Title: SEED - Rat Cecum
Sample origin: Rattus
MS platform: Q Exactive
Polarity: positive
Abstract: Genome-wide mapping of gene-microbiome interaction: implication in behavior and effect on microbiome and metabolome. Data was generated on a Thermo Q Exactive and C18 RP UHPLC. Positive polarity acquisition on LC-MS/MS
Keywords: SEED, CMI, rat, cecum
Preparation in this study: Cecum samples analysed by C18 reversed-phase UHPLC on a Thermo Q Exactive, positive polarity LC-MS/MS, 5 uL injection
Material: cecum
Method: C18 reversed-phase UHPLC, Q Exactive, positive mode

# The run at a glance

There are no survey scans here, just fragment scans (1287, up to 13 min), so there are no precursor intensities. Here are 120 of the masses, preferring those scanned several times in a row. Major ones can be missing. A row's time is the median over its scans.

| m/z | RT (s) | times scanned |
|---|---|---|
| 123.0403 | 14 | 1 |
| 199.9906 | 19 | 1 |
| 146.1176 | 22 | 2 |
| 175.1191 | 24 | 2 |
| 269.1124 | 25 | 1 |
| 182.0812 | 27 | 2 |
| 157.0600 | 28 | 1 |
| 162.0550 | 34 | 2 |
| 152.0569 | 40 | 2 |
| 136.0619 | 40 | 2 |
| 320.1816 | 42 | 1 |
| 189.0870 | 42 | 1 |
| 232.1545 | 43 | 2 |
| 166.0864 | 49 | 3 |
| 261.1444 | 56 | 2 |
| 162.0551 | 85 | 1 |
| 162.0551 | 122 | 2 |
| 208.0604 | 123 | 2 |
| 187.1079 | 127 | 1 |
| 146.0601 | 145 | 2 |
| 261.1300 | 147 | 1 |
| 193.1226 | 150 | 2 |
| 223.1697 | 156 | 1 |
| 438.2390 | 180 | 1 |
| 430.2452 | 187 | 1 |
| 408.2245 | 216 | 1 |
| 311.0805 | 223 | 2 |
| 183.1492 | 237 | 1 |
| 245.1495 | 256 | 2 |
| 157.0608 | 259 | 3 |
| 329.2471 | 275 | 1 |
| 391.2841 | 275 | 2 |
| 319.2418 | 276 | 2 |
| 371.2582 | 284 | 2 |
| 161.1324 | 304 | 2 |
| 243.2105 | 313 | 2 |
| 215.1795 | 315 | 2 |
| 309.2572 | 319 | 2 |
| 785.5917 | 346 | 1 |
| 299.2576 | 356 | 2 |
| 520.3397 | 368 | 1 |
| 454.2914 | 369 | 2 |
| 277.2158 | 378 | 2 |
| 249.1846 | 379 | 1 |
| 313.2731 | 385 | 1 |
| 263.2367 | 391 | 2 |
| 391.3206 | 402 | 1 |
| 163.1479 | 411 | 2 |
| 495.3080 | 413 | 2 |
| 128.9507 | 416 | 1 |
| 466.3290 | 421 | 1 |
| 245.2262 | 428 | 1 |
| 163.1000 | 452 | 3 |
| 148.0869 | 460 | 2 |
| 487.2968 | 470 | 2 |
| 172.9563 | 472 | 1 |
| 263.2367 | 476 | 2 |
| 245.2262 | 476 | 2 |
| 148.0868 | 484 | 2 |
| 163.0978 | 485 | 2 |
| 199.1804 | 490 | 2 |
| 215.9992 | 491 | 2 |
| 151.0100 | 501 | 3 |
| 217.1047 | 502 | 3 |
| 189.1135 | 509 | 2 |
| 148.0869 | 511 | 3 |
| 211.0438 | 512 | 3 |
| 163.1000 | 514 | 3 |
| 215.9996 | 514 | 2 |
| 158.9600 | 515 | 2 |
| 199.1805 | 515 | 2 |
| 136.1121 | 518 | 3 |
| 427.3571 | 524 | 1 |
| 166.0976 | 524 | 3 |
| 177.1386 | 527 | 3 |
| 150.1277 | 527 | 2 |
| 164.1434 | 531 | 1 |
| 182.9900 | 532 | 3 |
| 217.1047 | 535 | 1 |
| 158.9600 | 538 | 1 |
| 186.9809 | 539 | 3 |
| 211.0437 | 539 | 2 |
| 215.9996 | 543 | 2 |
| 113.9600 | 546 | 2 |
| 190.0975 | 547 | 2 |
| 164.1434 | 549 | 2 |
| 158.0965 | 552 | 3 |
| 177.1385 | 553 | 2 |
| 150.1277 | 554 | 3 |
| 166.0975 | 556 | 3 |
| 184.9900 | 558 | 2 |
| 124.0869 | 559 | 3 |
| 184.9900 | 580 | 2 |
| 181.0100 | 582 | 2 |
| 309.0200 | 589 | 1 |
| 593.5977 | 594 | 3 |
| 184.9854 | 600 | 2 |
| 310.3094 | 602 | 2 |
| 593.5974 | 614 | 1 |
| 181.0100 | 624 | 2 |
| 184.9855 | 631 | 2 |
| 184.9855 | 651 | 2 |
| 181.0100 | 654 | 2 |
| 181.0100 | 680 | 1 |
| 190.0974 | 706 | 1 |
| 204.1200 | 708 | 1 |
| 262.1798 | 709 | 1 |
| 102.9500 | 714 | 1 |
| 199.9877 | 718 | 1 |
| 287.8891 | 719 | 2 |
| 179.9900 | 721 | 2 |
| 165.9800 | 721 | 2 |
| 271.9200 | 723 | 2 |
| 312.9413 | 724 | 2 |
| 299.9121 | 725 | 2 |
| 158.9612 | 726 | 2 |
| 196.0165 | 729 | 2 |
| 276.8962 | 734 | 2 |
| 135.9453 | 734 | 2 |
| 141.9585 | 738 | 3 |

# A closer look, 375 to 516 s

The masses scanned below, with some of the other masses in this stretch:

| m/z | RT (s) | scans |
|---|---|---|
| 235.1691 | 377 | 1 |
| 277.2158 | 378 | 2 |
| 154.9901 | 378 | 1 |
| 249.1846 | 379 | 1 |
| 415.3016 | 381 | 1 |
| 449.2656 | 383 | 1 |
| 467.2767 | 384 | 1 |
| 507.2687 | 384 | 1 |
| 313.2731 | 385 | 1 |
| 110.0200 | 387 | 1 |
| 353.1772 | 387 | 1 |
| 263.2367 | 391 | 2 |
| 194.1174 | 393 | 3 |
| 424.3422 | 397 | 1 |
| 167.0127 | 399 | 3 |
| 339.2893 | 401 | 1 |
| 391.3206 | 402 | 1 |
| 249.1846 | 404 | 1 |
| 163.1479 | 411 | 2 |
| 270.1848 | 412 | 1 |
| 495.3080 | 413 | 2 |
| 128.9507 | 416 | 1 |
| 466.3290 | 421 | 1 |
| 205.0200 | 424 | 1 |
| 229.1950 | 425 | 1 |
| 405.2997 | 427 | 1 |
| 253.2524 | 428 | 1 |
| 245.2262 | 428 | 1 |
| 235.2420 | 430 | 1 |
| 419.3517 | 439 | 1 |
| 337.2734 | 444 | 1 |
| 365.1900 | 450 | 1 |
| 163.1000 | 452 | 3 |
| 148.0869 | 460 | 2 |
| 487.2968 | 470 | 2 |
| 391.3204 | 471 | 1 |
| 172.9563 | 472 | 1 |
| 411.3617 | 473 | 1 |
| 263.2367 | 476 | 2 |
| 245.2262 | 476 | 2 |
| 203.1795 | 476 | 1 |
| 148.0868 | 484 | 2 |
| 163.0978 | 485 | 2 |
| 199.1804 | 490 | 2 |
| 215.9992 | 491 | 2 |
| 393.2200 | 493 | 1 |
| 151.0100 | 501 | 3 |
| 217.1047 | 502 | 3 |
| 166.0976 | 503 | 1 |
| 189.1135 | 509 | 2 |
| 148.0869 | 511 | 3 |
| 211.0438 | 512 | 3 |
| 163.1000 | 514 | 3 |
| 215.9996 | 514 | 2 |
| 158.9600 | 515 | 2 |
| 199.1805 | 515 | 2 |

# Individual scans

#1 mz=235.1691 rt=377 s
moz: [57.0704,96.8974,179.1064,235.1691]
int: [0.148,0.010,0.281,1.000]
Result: [M+H]+ of C15H22O2; probably 3,5-Ditert-butyl-4-hydroxybenzaldehyde, CC(C)(C)c1cc(C=O)cc(C(C)(C)C)c1O or a near isomer. Estimated probability 0.81.
Peak assignments: 235.1691 = precursor; 179.1064 = C11H15O2+ (C4H8 lost); 57.0704 = C4H9+ (C11H14O2 lost)
Ranked candidates for C15H22O2 [M+H]+: 3,5-Ditert-butyl-4-hydroxybenzaldehyde, CC(C)(C)c1cc(C=O)cc(C(C)(C)C)c1O, p=0.44; 3,5-Di-tert-butylsalicylaldehyde, CC(C)(C)c1cc(C=O)c(O)c(C(C)(C)C)c1, p=0.09; something else, p=0.47

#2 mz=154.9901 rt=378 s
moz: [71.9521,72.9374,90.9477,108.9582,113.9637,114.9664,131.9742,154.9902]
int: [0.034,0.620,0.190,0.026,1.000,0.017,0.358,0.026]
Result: Likely inorganic or metal-containing ion. Estimated probability 0.80.

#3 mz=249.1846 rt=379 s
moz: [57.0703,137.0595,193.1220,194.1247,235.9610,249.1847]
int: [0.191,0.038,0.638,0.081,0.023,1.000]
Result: [M+H]+ of C16H24O2, probably 3',5'-Bis(tert-butyl)-4'-hydroxyacetophenone, CC(=O)c1cc(C(C)(C)C)c(O)c(C(C)(C)C)c1. Estimated probability 0.76.
Peak assignments: 249.1847 = precursor; 193.1220 = C12H17O2+ (*c1cc(C(C)=O)cc(C(C)(C)C)c1O); 137.0595 = C8H9O2+ (C8H16 lost); 57.0703 = C4H9+ (*C(C)(C)C)
Ranked candidates for C16H24O2 [M+H]+: 3',5'-Bis(tert-butyl)-4'-hydroxyacetophenone, CC(=O)c1cc(C(C)(C)C)c(O)c(C(C)(C)C)c1, p=0.76; 1-(3,5-ditert-butyl-2-hydroxyphenyl)ethanone, CC(=O)c1cc(C(C)(C)C)cc(C(C)(C)C)c1O, p=0.03; 7-tert-butyl-2,2,8-trimethyl-3,4-dihydrochromen-6-ol, Cc1c2c(cc(O)c1C(C)(C)C)CCC(C)(C)O2, p=0.03; something else, p=0.18

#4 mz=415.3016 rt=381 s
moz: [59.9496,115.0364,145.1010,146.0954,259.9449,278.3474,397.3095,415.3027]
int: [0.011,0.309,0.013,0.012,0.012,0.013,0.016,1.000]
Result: Ion formula probably C21H44NaO6+. A better scan would help confirm this. Estimated probability 0.87.
Peak assignments: 415.3027 = precursor; 145.1010 = C11H13+; 115.0364 = C3H8NaO3+

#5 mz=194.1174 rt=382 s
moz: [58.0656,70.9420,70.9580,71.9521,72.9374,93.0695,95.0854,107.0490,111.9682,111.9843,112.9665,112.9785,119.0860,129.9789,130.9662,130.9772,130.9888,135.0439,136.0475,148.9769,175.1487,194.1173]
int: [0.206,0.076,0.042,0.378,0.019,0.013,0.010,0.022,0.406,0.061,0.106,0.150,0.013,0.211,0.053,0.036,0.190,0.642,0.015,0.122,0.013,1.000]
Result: Likely formula C11H16NO2 ([M]+, ion C11H16NO2+).

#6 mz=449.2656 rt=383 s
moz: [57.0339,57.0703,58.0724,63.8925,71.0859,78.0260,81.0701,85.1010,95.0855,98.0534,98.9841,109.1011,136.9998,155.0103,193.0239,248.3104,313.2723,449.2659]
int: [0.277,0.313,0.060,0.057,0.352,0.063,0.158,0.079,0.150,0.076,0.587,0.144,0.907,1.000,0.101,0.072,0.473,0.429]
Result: Ion formula probably C22H42O7P+. This ion alone may not settle the call. Estimated probability 0.55.
Peak assignments: 449.2659 = precursor; 155.0103 = C3H8O5P+; 136.9998 = C3H6O4P+; 109.1011 = C8H13+; 98.9841 = H4O4P+; 95.0855 = C7H11+; 85.1010 = C6H13+; 81.0701 = C6H9+; 71.0859 = C5H11+; 57.0703 = C4H9+; 57.0339 = C3H5O+

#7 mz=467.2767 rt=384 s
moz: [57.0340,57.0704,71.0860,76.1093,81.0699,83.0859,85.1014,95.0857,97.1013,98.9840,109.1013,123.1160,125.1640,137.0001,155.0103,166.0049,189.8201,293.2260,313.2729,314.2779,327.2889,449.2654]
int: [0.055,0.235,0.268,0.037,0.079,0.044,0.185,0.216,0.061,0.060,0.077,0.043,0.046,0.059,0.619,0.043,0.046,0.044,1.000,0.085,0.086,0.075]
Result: Ion formula probably C22H44O8P+. Estimated probability 0.68. Class: Glycerophospholipids.
Peak assignments: 449.2654 = C22H42O7P+ (H2O lost); 327.2889 = C20H39O3+ (C2H5O5P lost); 313.2729 = C19H37O3+ (C3H7O5P lost); 155.0103 = C3H8O5P+; 137.0001 = C3H6O4P+; 123.1160 = C9H15+; 109.1013 = C8H13+; 98.9840 = H4O4P+; 97.1013 = C7H13+; 95.0857 = C7H11+; 85.1014 = C6H13+; 83.0859 = C6H11+; 81.0699 = C6H9+; 71.0860 = C5H11+; 57.0704 = C4H9+; 57.0340 = C3H5O+

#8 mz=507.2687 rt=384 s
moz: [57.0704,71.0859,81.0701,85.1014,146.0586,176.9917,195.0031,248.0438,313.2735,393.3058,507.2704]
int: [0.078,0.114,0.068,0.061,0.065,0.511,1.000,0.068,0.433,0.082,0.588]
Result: Probably LPG 16:0, C22H45O9P, as [M+Na]+. Estimated probability 0.89.
Peak assignments: 507.2704 = precursor; 313.2735 = C19H37O3+ (C3H8NaO6P lost); 195.0031 = C3H9NaO6P+; 176.9917 = C3H7NaO5P+; 85.1014 = C6H13+; 81.0701 = C6H9+; 71.0859 = C5H11+; 57.0704 = C4H9+

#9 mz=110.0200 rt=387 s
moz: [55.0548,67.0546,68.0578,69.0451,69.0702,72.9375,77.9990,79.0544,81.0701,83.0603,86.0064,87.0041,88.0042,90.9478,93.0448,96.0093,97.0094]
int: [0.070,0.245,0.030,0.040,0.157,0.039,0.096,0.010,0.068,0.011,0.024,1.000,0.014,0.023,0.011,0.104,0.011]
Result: Likely inorganic or metal-containing ion. A better scan would help confirm this. Estimated probability 0.90.

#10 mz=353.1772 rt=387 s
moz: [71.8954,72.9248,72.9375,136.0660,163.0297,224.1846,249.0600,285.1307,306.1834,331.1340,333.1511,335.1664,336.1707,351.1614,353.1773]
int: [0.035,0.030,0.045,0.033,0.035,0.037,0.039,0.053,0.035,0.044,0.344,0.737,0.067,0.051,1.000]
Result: Ion formula probably C20H22FN4O+. A better scan would help confirm this. Estimated probability 0.88.
Peak assignments: 353.1773 = precursor; 335.1664 = C20H20FN4+ (H2O lost)

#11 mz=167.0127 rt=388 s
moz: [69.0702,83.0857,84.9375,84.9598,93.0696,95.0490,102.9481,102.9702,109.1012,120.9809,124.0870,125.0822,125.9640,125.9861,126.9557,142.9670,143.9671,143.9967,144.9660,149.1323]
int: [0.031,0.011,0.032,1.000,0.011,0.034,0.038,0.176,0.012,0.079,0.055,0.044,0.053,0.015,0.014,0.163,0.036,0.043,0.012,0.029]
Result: Likely inorganic or metal-containing ion. Estimated probability 0.80.

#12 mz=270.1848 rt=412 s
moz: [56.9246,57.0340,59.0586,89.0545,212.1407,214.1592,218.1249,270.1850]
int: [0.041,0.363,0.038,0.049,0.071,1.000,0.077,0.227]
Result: Likely formula C18H23NO ([M+H]+, ion C18H24NO+). Estimated probability 0.95.
Peak assignments: 270.1850 = precursor; 214.1592 = C15H20N+ (C3H4O lost); 57.0340 = C3H5O+

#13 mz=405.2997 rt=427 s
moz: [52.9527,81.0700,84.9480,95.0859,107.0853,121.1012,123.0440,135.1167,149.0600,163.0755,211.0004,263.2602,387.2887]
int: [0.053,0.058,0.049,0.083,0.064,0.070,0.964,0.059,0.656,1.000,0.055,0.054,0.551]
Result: Ion formula C25H41O4+; adduct and structure open. Estimated probability 1.00. Class: Fatty Acyls.
Peak assignments: 387.2887 = C25H39O3+ (H2O lost); 163.0755 = C10H11O2+; 149.0600 = C9H9O2+; 135.1167 = C10H15+; 123.0440 = C7H7O2+; 121.1012 = C9H13+; 107.0853 = C8H11+; 95.0859 = C7H11+; 81.0700 = C6H9+

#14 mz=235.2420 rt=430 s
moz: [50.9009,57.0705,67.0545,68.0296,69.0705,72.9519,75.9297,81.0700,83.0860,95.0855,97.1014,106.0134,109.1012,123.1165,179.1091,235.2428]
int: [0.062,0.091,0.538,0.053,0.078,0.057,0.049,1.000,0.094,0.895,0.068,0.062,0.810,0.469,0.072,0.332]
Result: Ion formula C17H31+; adduct and structure open. Estimated probability 1.00.
Peak assignments: 235.2428 = precursor; 123.1165 = C9H15+ (C8H16 lost); 109.1012 = C8H13+ (C9H18 lost); 97.1014 = C7H13+ (C10H18 lost); 95.0855 = C7H11+ (C10H20 lost); 83.0860 = C6H11+ (C11H20 lost); 81.0700 = C6H9+ (C11H22 lost); 69.0705 = C5H9+ (C12H22 lost); 67.0545 = C5H7+ (C12H24 lost); 57.0705 = C4H9+ (C13H22 lost)
Ranked candidates: heptadeca-8,10-dien-7-ol, CCCCCCC=CC=CC(O)CCCCCC as [M+H-H2O]+, p=0.14; heptadeca-9,11-dien-8-ol, CCCCCC=CC=CC(O)CCCCCCC as [M+H-H2O]+, p=0.14; heptadeca-7,9-dien-6-ol, CCCCCCCC=CC=CC(O)CCCCC as [M+H-H2O]+, p=0.13; 3Z,6Z,9Z-Heptadecatriene, CCC=CCC=CCC=CCCCCCCC as [M+H]+, p=0.08; something else, p=0.51

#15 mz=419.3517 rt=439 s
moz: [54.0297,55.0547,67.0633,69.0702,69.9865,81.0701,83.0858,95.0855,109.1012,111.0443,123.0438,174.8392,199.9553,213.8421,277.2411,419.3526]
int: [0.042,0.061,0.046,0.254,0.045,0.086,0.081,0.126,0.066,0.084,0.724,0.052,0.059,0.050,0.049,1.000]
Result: Ion formula C27H47O3+; adduct and structure open. Estimated probability 0.94.
Peak assignments: 419.3526 = precursor; 123.0438 = C7H7O2+; 111.0443 = C6H7O2+; 109.1012 = C8H13+; 95.0855 = C7H11+; 83.0858 = C6H11+; 81.0701 = C6H9+; 69.0702 = C5H9+; 55.0547 = C4H7+
Ranked candidates for C27H46O3 [M+H]+: 1-(3,5-dihydroxyphenyl)henicosan-2-one, CCCCCCCCCCCCCCCCCCCC(=O)Cc1cc(O)cc(O)c1, p=0.13; something else, p=0.87

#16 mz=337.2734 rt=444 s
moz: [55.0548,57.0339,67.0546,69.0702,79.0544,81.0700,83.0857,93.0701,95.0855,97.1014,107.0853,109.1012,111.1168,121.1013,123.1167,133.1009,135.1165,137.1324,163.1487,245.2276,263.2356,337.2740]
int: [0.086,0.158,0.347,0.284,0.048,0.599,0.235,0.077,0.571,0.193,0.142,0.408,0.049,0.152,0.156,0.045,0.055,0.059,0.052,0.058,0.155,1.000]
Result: Ion formula C21H37O3+; adduct and structure open. Estimated probability 1.00.
Peak assignments: 337.2740 = precursor; 163.1487 = C12H19+ (C9H18O3 lost); 137.1324 = C10H17+; 135.1165 = C10H15+; 133.1009 = C10H13+; 123.1167 = C9H15+; 121.1013 = C9H13+; 111.1168 = C8H15+; 109.1012 = C8H13+; 107.0853 = C8H11+; 97.1014 = C7H13+; 95.0855 = C7H11+; 93.0701 = C7H9+; 83.0857 = C6H11+; 81.0700 = C6H9+; 79.0544 = C6H7+; 69.0702 = C5H9+; 67.0546 = C5H7+; 57.0339 = C3H5O+; 55.0548 = C4H7+

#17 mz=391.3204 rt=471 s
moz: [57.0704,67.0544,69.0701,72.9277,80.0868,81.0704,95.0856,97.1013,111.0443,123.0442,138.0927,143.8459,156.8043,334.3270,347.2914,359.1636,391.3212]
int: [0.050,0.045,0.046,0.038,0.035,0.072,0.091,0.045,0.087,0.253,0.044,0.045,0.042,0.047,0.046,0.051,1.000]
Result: Ion formula probably C25H43O3+. Estimated probability 0.82.
Peak assignments: 391.3212 = precursor; 123.0442 = C7H7O2+; 111.0443 = C6H7O2+; 97.1013 = C7H13+; 95.0856 = C7H11+; 81.0704 = C6H9+; 69.0701 = C5H9+; 67.0544 = C5H7+; 57.0704 = C4H9+

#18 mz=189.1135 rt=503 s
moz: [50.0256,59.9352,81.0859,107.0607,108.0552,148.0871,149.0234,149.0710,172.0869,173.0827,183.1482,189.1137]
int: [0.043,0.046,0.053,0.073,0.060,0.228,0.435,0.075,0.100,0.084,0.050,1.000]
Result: Ion formula C10H13N4+; adduct and structure open.

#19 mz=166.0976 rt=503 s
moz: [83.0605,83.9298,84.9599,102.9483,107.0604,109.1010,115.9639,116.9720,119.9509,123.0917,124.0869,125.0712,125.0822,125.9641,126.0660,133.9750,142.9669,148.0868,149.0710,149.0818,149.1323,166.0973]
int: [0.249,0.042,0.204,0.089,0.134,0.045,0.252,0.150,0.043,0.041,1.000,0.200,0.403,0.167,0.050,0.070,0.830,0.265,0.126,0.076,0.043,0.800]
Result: Likely formula C8H11N3O ([M+H]+, ion C8H12N3O+).

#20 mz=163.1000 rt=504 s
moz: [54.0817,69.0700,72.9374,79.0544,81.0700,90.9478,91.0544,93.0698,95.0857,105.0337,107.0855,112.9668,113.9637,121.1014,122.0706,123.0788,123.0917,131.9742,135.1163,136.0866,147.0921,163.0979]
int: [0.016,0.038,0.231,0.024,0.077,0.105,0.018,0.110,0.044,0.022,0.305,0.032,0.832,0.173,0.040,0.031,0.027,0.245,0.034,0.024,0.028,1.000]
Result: Small ions: 121.1014 C9H13+, 107.0855 C8H11+, 95.0857 C7H11+, 93.0698 C7H9+.

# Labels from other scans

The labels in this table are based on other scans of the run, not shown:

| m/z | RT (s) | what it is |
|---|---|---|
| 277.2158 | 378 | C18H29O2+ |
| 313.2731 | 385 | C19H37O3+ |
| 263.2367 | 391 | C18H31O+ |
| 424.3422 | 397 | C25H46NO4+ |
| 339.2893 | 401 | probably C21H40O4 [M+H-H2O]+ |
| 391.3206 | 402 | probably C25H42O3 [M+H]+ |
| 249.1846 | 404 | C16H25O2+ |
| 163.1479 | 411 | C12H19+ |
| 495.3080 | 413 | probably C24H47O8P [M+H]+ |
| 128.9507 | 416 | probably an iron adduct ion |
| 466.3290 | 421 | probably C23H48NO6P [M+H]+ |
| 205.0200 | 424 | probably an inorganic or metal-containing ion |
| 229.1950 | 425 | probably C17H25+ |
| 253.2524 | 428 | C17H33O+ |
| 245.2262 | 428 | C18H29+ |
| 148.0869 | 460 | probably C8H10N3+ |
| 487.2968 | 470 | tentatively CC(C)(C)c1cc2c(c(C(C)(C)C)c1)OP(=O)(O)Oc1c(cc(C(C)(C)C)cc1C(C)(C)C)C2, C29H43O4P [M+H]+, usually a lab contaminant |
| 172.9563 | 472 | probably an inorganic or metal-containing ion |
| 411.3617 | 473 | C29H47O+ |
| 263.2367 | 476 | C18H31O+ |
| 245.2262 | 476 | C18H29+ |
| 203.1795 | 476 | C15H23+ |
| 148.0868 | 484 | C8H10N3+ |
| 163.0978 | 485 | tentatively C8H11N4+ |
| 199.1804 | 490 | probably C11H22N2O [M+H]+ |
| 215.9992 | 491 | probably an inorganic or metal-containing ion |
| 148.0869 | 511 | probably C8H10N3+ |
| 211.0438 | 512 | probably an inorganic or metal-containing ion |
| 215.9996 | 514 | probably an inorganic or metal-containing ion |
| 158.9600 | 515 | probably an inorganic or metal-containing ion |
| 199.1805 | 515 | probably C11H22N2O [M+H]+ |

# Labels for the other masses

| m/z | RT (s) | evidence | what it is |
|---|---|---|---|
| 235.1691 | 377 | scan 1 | likely 3,5-Ditert-butyl-4-hydroxybenzaldehyde or an isomer, C15H22O2 [M+H]+, usually a lab contaminant |
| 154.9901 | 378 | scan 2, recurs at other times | probably an inorganic or metal-containing ion (perhaps background, or a peak's tail) |
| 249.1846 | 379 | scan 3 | likely 3',5'-Bis(tert-butyl)-4'-hydroxyacetophenone, C16H24O2 [M+H]+, usually a lab contaminant |
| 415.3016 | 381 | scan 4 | tentatively C21H44NaO6+ |
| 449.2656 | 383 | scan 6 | tentatively C22H42O7P+ |
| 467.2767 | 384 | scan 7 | tentatively C22H44O8P+ |
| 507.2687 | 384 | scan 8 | likely LPG 16:0, C22H45O9P [M+Na]+ |
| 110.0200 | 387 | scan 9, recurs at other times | probably an inorganic or metal-containing ion (perhaps background, or a peak's tail) |
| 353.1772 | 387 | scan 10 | tentatively C20H22FN4O+ |
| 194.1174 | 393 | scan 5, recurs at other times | probably C11H16NO2 [M]+ (perhaps background, or a peak's tail) |
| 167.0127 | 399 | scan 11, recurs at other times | probably an inorganic or metal-containing ion (perhaps background, or a peak's tail) |
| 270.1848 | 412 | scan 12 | probably C18H23NO [M+H]+ |
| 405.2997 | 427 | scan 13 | C25H41O4+ |
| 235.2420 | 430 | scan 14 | C17H31+ |
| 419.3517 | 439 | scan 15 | C27H47O3+ |
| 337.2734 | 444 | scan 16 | C21H37O3+ |
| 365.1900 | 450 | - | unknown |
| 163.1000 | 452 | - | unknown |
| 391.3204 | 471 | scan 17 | tentatively C25H43O3+ |
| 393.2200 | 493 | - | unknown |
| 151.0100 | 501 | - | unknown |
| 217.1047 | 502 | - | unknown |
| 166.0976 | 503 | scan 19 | probably C8H11N3O [M+H]+ |
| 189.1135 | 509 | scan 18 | probably C10H13N4+ |
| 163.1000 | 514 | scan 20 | unknown |